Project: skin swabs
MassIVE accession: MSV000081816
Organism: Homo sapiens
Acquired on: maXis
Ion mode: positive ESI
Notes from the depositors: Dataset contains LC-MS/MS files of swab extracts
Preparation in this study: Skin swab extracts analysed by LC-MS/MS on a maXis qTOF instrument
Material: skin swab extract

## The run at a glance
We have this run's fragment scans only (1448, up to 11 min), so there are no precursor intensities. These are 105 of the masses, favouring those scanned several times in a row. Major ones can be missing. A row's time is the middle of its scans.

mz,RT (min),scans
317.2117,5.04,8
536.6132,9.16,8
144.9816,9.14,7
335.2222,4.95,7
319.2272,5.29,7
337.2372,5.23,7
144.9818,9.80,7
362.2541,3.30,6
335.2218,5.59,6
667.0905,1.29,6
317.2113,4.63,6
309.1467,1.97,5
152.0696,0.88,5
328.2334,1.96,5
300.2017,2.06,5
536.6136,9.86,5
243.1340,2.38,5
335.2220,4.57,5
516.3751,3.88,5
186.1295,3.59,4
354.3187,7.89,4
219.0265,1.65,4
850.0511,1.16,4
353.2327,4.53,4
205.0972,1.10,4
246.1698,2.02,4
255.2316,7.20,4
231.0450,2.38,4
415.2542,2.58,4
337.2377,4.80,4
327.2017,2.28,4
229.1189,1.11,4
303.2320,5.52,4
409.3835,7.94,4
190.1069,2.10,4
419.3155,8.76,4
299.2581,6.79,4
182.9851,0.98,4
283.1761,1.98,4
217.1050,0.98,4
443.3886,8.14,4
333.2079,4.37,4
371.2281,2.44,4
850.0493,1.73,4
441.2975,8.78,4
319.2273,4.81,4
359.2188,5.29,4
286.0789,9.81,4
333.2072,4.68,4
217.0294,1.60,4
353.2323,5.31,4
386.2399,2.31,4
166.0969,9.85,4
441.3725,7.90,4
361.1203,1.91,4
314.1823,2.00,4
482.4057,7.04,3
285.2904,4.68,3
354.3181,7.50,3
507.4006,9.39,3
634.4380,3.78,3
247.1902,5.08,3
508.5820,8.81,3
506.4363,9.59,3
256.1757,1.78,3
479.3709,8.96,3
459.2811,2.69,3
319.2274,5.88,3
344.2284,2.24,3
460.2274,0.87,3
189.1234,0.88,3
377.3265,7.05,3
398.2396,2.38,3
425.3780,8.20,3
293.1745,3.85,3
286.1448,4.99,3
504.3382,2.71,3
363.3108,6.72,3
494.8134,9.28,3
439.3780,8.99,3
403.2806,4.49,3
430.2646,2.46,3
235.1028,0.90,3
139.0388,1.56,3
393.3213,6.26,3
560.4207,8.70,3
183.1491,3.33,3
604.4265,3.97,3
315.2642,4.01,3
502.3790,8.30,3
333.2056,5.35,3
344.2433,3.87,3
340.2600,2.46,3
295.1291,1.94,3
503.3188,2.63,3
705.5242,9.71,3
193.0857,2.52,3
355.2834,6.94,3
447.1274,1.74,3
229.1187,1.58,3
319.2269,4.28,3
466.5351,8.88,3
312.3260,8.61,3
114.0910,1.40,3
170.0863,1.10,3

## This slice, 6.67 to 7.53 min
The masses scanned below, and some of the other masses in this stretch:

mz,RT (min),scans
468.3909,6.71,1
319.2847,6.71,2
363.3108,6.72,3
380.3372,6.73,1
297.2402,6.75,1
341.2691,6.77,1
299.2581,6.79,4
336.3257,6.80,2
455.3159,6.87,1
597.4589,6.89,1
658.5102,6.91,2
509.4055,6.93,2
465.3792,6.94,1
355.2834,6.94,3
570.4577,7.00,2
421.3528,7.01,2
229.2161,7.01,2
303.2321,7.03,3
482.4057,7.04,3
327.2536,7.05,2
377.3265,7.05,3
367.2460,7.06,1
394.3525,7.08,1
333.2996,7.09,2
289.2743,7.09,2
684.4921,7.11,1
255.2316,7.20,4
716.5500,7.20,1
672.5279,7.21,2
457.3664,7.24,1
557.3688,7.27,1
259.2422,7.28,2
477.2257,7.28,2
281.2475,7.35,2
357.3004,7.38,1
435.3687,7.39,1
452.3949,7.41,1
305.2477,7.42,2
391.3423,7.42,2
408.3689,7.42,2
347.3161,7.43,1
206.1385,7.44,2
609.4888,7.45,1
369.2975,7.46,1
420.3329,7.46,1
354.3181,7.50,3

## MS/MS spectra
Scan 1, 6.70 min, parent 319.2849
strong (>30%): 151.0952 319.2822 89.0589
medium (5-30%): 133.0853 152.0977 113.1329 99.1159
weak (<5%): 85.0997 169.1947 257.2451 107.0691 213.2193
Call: C18H38O4, seen as [M+H]+. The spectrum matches Triethylene Glycol Monododecyl Ether, CCCCCCCCCCCCOCCOCCOCCO (MSI level 2). Chain, branch and double-bond positions are not determined.
Peaks: 319.2822 = precursor | 151.0952 = C6H15O4+ | 113.1329 = C8H17+ | 107.0691 = C4H11O3+ | 99.1159 = C7H15+ | 85.0997 = C6H13+

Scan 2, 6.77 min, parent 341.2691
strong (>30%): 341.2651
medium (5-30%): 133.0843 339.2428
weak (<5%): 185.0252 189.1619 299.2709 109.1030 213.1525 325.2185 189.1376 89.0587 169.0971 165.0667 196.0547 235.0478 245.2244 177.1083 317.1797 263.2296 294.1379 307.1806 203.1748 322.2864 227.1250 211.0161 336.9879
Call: Appears at about the same time as scan 1, and the two masses fit one molecule, C18H38O4, as [M+H]+ there and [M+Na]+ here. So this ion is probably C18H38NaO4+.

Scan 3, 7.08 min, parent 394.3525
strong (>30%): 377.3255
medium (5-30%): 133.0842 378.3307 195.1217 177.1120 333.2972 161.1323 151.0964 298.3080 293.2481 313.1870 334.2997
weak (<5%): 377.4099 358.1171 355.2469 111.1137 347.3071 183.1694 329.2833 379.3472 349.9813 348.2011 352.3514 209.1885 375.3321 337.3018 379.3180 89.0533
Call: Likely formula C21H44O5 ([M+NH4]+, ion C21H48NO5+). (p = 0.92). Likely class: Organooxygen compounds.
Peaks: 377.3255 = C21H45O5+ | 333.2972 = C19H41O4+ | 298.3080 = C19H40NO+ | 195.1217 = C8H19O5+ | 161.1323 = C12H17+ | 151.0964 = C6H15O4+
Structure candidates for C21H44O5 [M+NH4]+, most likely first: 0.24 2-[2-[2-(2-tridecoxyethoxy)ethoxy]ethoxy]ethanol, CCCCCCCCCCCCCOCCOCCOCCOCCO | 0.10 2-[2-[2-[2-(11-methyldodecoxy)ethoxy]ethoxy]ethoxy]ethanol, CC(C)CCCCCCCCCCOCCOCCOCCOCCO | 0.03 CCCCCCCCCC(C)CCOCCOCCOCCOCCO (in silico) | 0.63 not listed

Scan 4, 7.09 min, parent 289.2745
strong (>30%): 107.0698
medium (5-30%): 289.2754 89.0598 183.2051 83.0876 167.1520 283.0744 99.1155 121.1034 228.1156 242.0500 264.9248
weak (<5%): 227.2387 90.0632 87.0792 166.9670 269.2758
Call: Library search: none. Ranked ion formulas (unconfirmed): C17H37O3+, score 0.32. Small ions: 107.0698 C4H11O3+, 99.1155 C7H15+, 89.0598 C4H9O2+.

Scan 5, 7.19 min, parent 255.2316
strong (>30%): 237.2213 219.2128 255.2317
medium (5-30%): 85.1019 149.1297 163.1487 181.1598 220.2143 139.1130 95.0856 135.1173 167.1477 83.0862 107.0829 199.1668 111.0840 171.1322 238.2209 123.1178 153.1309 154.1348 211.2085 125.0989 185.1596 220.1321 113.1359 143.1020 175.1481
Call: Ion formula C16H31O2+; adduct and structure open. (p = 1.00).
Peaks: 255.2317 = precursor | 237.2213 = C16H29O+ | 219.2128 = C16H27+ | 199.1668 = C12H23O2+ | 181.1598 = C12H21O+ | 175.1481 = C13H19+ | 139.1130 = C9H15O+ | 135.1173 = C10H15+ | 123.1178 = C9H15+ | 95.0856 = C7H11+ | 85.1019 = C6H13+ | 83.0862 = C6H11+

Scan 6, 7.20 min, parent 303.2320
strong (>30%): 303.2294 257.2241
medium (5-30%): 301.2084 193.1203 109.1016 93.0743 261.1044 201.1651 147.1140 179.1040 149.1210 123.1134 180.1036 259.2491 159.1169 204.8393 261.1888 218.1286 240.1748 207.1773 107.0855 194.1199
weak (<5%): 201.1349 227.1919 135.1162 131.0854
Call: Likely formula C20H30O2 ([M+H]+, ion C20H31O2+).

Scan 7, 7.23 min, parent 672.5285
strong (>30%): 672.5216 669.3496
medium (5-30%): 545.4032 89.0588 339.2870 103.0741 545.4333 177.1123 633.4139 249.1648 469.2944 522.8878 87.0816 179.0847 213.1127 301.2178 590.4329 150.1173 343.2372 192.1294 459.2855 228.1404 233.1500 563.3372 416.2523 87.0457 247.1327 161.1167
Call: Best ion formula, uncertain: C34H74NO11+. A better scan would help confirm this.

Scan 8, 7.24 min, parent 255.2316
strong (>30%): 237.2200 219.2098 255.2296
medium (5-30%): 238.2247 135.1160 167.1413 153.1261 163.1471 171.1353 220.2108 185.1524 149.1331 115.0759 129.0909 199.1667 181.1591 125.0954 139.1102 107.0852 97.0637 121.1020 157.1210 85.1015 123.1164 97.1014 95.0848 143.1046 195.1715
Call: Probably FA 16:1, C16H30O2, as [M+H]+. (p = 0.80).
Peaks: 255.2296 = precursor | 237.2200 = C16H29O+ | 219.2098 = C16H27+ | 199.1667 = C12H23O2+ | 185.1524 = C11H21O2+ | 181.1591 = C12H21O+ | 167.1413 = C11H19O+ | 157.1210 = C9H17O2+ | 153.1261 = C10H17O+ | 143.1046 = C8H15O2+ | 139.1102 = C9H15O+ | 135.1160 = C10H15+ | 129.0909 = C7H13O2+ | 125.0954 = C8H13O+ | 123.1164 = C9H15+ | 121.1020 = C9H13+ | 115.0759 = C6H11O2+ | 107.0852 = C8H11+ | 97.1014 = C7H13+ | 97.0637 = C6H9O+ | 95.0848 = C7H11+ | 85.1015 = C6H13+

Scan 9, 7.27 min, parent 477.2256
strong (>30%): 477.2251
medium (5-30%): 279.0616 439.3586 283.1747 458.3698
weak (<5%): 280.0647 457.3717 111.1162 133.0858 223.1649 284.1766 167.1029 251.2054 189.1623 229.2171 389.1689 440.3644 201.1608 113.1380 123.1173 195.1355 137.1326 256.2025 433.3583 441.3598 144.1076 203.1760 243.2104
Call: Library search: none. No formula scored well. Small ions: 123.1173 C9H15+, 111.1162 C8H15+.

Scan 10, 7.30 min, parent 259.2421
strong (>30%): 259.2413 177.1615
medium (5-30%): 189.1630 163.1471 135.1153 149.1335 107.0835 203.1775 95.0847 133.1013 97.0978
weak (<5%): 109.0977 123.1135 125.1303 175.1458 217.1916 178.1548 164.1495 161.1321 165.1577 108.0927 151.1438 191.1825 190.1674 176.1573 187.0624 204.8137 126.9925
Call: Ion formula C19H31+; adduct and structure open. (p = 0.99).
Peaks: 259.2413 = precursor | 203.1775 = C15H23+ | 189.1630 = C14H21+ | 177.1615 = C13H21+ | 175.1458 = C13H19+ | 163.1471 = C12H19+ | 161.1321 = C12H17+ | 149.1335 = C11H17+ | 135.1153 = C10H15+ | 133.1013 = C10H13+ | 95.0847 = C7H11+

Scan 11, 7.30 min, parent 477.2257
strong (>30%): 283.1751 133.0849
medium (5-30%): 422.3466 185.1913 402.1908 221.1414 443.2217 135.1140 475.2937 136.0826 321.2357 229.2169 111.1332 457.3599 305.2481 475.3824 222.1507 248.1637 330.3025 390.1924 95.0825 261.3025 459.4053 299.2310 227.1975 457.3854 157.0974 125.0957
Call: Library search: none. Ranked ion formulas (unconfirmed): C25H34KN4O3+, score 0.66. The first would be C25H34N4O3 as [M+K]+. Assuming C25H34KN4O3+: fragment formulas: 402.1908 C23H29KN3O+, 390.1924 C22H29KN3O+, 321.2357 C22H29N2+, 248.1637 C15H22NO2+, 229.2169 C14H29O2+, 227.1975 C14H27O2+, 222.1507 C13H20NO2+, 185.1913 C12H25O+, 157.0974 C7H13N2O2+, 135.1140 C5H15N2O2+, 125.0957 C8H13O+. Neutral losses: C2H5NO2 to 402.1908.

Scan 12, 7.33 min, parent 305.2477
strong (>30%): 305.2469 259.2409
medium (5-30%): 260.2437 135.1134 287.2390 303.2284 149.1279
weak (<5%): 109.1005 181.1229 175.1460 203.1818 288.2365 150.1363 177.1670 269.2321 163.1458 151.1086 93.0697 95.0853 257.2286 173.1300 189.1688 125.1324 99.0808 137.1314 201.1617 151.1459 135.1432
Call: Likely formula C20H32O2 ([M+H]+, ion C20H33O2+). (p = 0.92).
Peaks: 305.2469 = precursor | 287.2390 = C20H31O+ | 259.2409 = C19H31+ | 257.2286 = C19H29+ | 181.1229 = C11H17O2+ | 175.1460 = C13H19+ | 137.1314 = C10H17+ | 125.1324 = C9H17+ | 109.1005 = C8H13+ | 99.0808 = C6H11O+ | 95.0853 = C7H11+ | 93.0697 = C7H9+
Structure candidates for C20H32O2 [M+H]+, most likely first: 0.23 8-Abietenic acid, CC(C)C1CCC2=C(CCC3C(C)(C(=O)O)CCCC23C)C1 | 0.07 Dihydroisopimaric acid, CCC1(C)CCC2C(=CCC3C(C)(C(=O)O)CCCC23C)C1 | 0.70 not listed

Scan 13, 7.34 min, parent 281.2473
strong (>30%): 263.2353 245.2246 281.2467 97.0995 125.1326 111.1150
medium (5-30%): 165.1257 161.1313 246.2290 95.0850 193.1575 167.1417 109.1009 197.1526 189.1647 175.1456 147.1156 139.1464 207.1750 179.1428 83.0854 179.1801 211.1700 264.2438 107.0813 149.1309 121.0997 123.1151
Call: Likely formula C18H32O2 ([M+H]+, ion C18H33O2+). (p = 0.83). Likely class: Fatty Acyls.
Peaks: 281.2467 = precursor | 263.2353 = C18H31O+ | 245.2246 = C18H29+ | 211.1700 = C13H23O2+ | 207.1750 = C14H23O+ | 197.1526 = C12H21O2+ | 193.1575 = C13H21O+ | 179.1801 = C13H23+ | 179.1428 = C12H19O+ | 167.1417 = C11H19O+ | 165.1257 = C11H17O+ | 149.1309 = C11H17+ | 147.1156 = C11H15+ | 139.1464 = C10H19+ | 125.1326 = C9H17+ | 123.1151 = C9H15+ | 121.0997 = C9H13+ | 111.1150 = C8H15+ | 109.1009 = C8H13+ | 97.0995 = C7H13+ | 95.0850 = C7H11+ | 83.0854 = C6H11+

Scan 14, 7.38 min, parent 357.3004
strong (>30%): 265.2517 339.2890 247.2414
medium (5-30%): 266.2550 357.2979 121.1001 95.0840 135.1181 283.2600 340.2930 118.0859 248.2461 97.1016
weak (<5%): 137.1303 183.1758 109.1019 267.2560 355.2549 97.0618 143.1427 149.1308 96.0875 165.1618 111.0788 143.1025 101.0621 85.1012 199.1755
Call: C21H40O4, [M+H]+: MG 18:1 or an isomer (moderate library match). Class: monoacylglycerol.
Peaks: 357.2979 = precursor | 339.2890 = C21H39O3+ | 283.2600 = C18H35O2+ | 265.2517 = C18H33O+ | 247.2414 = C18H31+ | 165.1618 = C12H21+ | 149.1308 = C11H17+ | 143.1427 = C9H19O+ | 135.1181 = C10H15+ | 121.1001 = C9H13+ | 111.0788 = C7H11O+ | 109.1019 = C8H13+ | 97.1016 = C7H13+ | 95.0840 = C7H11+ | 85.1012 = C6H13+

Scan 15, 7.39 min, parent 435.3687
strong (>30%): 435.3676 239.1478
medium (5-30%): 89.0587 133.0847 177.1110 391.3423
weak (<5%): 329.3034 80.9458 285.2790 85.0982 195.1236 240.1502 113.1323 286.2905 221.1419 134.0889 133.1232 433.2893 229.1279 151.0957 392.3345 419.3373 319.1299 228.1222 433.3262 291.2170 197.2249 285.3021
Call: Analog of Laureth-5 (CCCCCCCCCCCCOCCOCCOCCOCCOCCO); mass difference +28.0313, +C2H4. Likely C24H50O6, observed as [M+H]+. Treat the relationship as a lead only.
Peaks: 435.3676 = precursor | 239.1478 = C10H23O6+ | 197.2249 = C14H29+ | 195.1236 = C8H19O5+ | 151.0957 = C6H15O4+ | 113.1323 = C8H17+

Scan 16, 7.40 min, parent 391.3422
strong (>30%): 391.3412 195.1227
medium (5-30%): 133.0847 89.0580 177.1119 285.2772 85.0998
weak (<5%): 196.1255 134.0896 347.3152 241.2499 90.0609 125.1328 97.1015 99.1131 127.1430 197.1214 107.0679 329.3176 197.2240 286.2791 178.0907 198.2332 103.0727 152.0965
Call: Likely formula C22H46O5 ([M+H]+, ion C22H47O5+). (p = 0.97). Likely class: Organooxygen compounds.
Peaks: 391.3412 = precursor | 347.3152 = C20H43O4+ | 285.2772 = C18H37O2+ | 241.2499 = C16H33O+ | 195.1227 = C8H19O5+ | 125.1328 = C9H17+ | 85.0998 = C6H13+
Structure candidates for C22H46O5 [M+H]+, most likely first: 0.48 2-[2-[2-(2-tetradecoxyethoxy)ethoxy]ethoxy]ethanol, CCCCCCCCCCCCCCOCCOCCOCCOCCO | 0.52 not listed

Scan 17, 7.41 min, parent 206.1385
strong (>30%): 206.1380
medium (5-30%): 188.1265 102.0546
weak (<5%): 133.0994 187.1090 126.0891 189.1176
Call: [M+H]+ of C9H19NO4; a weak lead is Dexpanthenol, CC(C)(CO)C(O)C(=O)NCCCO or something close to it. (p = 0.61).
Peaks: 206.1380 = precursor | 188.1265 = C9H18NO3+ | 102.0546 = C4H8NO2+
Structure candidates for C9H19NO4 [M+H]+, most likely first: 0.22 Dexpanthenol, CC(C)(CO)C(O)C(=O)NCCCO | 0.18 CC(C)CC(NC(C)C(O)O)C(=O)O | 0.60 not listed

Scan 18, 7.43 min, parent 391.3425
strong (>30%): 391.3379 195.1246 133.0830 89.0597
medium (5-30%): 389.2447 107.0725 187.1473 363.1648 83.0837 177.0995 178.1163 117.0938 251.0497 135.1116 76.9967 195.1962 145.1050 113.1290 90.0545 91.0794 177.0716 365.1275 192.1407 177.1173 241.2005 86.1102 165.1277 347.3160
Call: Ion formula C22H47O5+; adduct and structure open. A better scan would help confirm this.

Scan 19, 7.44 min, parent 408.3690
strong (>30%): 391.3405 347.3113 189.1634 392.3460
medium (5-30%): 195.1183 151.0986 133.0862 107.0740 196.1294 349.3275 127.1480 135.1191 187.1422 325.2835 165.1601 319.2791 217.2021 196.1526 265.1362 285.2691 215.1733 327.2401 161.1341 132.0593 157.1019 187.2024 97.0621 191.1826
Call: Appears at about the same time as scan 16, and together they fit one molecule, C22H46O5, as [M+H]+ there and [M+NH4]+ here. [M+NH4]+ of C22H46O5; a weak lead is 2-[2-[2-(2-tetradecoxyethoxy)ethoxy]ethoxy]ethanol, CCCCCCCCCCCCCCOCCOCCOCCOCCO or something close to it. (p = 0.57). Likely class: Organooxygen compounds. A better scan would help confirm this.
Peaks: 391.3405 = C22H47O5+ | 347.3113 = C20H43O4+ | 189.1634 = C14H21+ | 161.1341 = C12H17+ | 127.1480 = C9H19+

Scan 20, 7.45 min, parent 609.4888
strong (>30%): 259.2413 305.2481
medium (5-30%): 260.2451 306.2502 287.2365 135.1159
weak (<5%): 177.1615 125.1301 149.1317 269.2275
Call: Appears at about the same time as scan 12, and the two masses fit one molecule, C20H32O2, as [M+H]+ there and [2M+H]+ here. That would make the ion C40H65O4+.
Peaks: 305.2481 = C20H33O2+ | 287.2365 = C20H31O+ | 259.2413 = C19H31+ | 135.1159 = C10H15+

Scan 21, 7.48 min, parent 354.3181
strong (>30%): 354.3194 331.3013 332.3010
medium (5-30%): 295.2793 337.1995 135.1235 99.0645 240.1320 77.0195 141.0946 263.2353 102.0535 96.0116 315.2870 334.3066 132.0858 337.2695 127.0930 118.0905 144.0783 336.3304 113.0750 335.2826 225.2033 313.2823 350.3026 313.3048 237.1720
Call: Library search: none. No formula scored well. Small ions: 102.0535 C4H8NO2+, 99.0645 C3H7N4+.

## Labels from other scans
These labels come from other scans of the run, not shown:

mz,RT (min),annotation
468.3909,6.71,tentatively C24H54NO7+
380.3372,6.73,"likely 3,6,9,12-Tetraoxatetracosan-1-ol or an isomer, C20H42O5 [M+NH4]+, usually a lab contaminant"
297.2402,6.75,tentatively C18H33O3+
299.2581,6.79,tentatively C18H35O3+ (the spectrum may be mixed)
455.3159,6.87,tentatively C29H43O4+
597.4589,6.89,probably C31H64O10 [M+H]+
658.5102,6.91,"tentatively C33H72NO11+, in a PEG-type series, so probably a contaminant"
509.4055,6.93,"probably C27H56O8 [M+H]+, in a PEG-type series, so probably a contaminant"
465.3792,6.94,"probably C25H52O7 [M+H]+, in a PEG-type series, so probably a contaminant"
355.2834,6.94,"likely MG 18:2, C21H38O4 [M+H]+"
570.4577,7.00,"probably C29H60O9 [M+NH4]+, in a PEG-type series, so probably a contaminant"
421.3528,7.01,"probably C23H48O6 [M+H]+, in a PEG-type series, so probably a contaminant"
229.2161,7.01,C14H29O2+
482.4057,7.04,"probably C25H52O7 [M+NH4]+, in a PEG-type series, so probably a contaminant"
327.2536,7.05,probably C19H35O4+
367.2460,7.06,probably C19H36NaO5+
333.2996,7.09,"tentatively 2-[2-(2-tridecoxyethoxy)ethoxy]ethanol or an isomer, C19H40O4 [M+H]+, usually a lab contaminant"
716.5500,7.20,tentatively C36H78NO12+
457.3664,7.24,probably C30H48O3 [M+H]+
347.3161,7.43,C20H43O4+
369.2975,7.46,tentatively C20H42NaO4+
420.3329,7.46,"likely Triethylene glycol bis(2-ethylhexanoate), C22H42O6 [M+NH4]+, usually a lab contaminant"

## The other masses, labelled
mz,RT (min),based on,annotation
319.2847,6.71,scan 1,"putatively Triethylene Glycol Monododecyl Ether or an isomer, C18H38O4 [M+H]+, usually a lab contaminant"
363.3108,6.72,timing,"probably [M+H]+ of the molecule that gives 380.3372 (likely 3,6,9,12-Tetraoxatetracosan-1-ol or an isomer), usually a lab contaminant"
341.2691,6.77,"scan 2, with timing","probably [M+Na]+ of the molecule that gives 319.2847 (putatively Triethylene Glycol Monododecyl Ether or an isomer), usually a lab contaminant"
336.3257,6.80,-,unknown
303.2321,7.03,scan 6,probably C20H30O2 [M+H]+
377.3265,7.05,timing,probably [M+H]+ of the molecule that gives 394.3525 (C21H44O5)
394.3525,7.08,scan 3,probably C21H44O5 [M+NH4]+
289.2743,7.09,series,"likely a PEG-type polymer or detergent, one of a series with steps of C2H4O"
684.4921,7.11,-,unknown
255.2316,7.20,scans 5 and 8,"likely FA 16:1, C16H30O2 [M+H]+"
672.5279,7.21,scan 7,tentatively C34H74NO11+
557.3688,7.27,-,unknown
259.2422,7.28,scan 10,C19H31+
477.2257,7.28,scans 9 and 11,unknown
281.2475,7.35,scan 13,probably C18H32O2 [M+H]+
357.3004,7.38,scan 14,"tentatively MG 18:1 or an isomer, C21H40O4 [M+H]+"
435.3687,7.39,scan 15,probably C24H50O6 [M+H]+
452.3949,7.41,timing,probably [M+NH4]+ of the molecule that gives 435.3687 (C24H50O6)
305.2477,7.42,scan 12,probably C20H32O2 [M+H]+
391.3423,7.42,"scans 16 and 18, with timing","probably [M+H]+ of the molecule that gives 408.3689 (C22H46O5), usually a lab contaminant"
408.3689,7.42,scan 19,"tentatively 2-[2-[2-(2-tetradecoxyethoxy)ethoxy]ethoxy]ethanol or an isomer, C22H46O5 [M+NH4]+, usually a lab contaminant"
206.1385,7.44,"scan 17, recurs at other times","tentatively Dexpanthenol or an isomer, C9H19NO4 [M+H]+ (perhaps background, or a peak's tail)"
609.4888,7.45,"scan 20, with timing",probably [2M+H]+ of the molecule that gives 305.2477 (C20H32O2)
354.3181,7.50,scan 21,unknown

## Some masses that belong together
- At 6.71 min, 2 masses probably come from one molecule, putatively Triethylene Glycol Monododecyl Ether or an isomer (C18H38O4), usually a lab contaminant: 319.2847 [M+H]+ and 341.2691 [M+Na]+.
- At 6.73 min, 2 masses probably come from one molecule, likely 3,6,9,12-Tetraoxatetracosan-1-ol or an isomer (C20H42O5), usually a lab contaminant: 380.3372 [M+NH4]+ and 363.3108 [M+H]+.
- At 7.08 min, 2 masses probably come from one molecule, C21H44O5: 394.3525 [M+NH4]+ and 377.3265 [M+H]+.
- At 7.39 min, 2 masses probably come from one molecule, C24H50O6: 435.3687 [M+H]+ and 452.3949 [M+NH4]+.
- At 7.42 min, 2 masses probably come from one molecule, C20H32O2: 305.2477 [M+H]+ and 609.4888 [2M+H]+.
- At 7.42 min, 2 masses probably come from one molecule, tentatively 2-[2-[2-(2-tetradecoxyethoxy)ethoxy]ethoxy]ethanol or an isomer (C22H46O5), usually a lab contaminant: 408.3689 [M+NH4]+ and 391.3423 [M+H]+.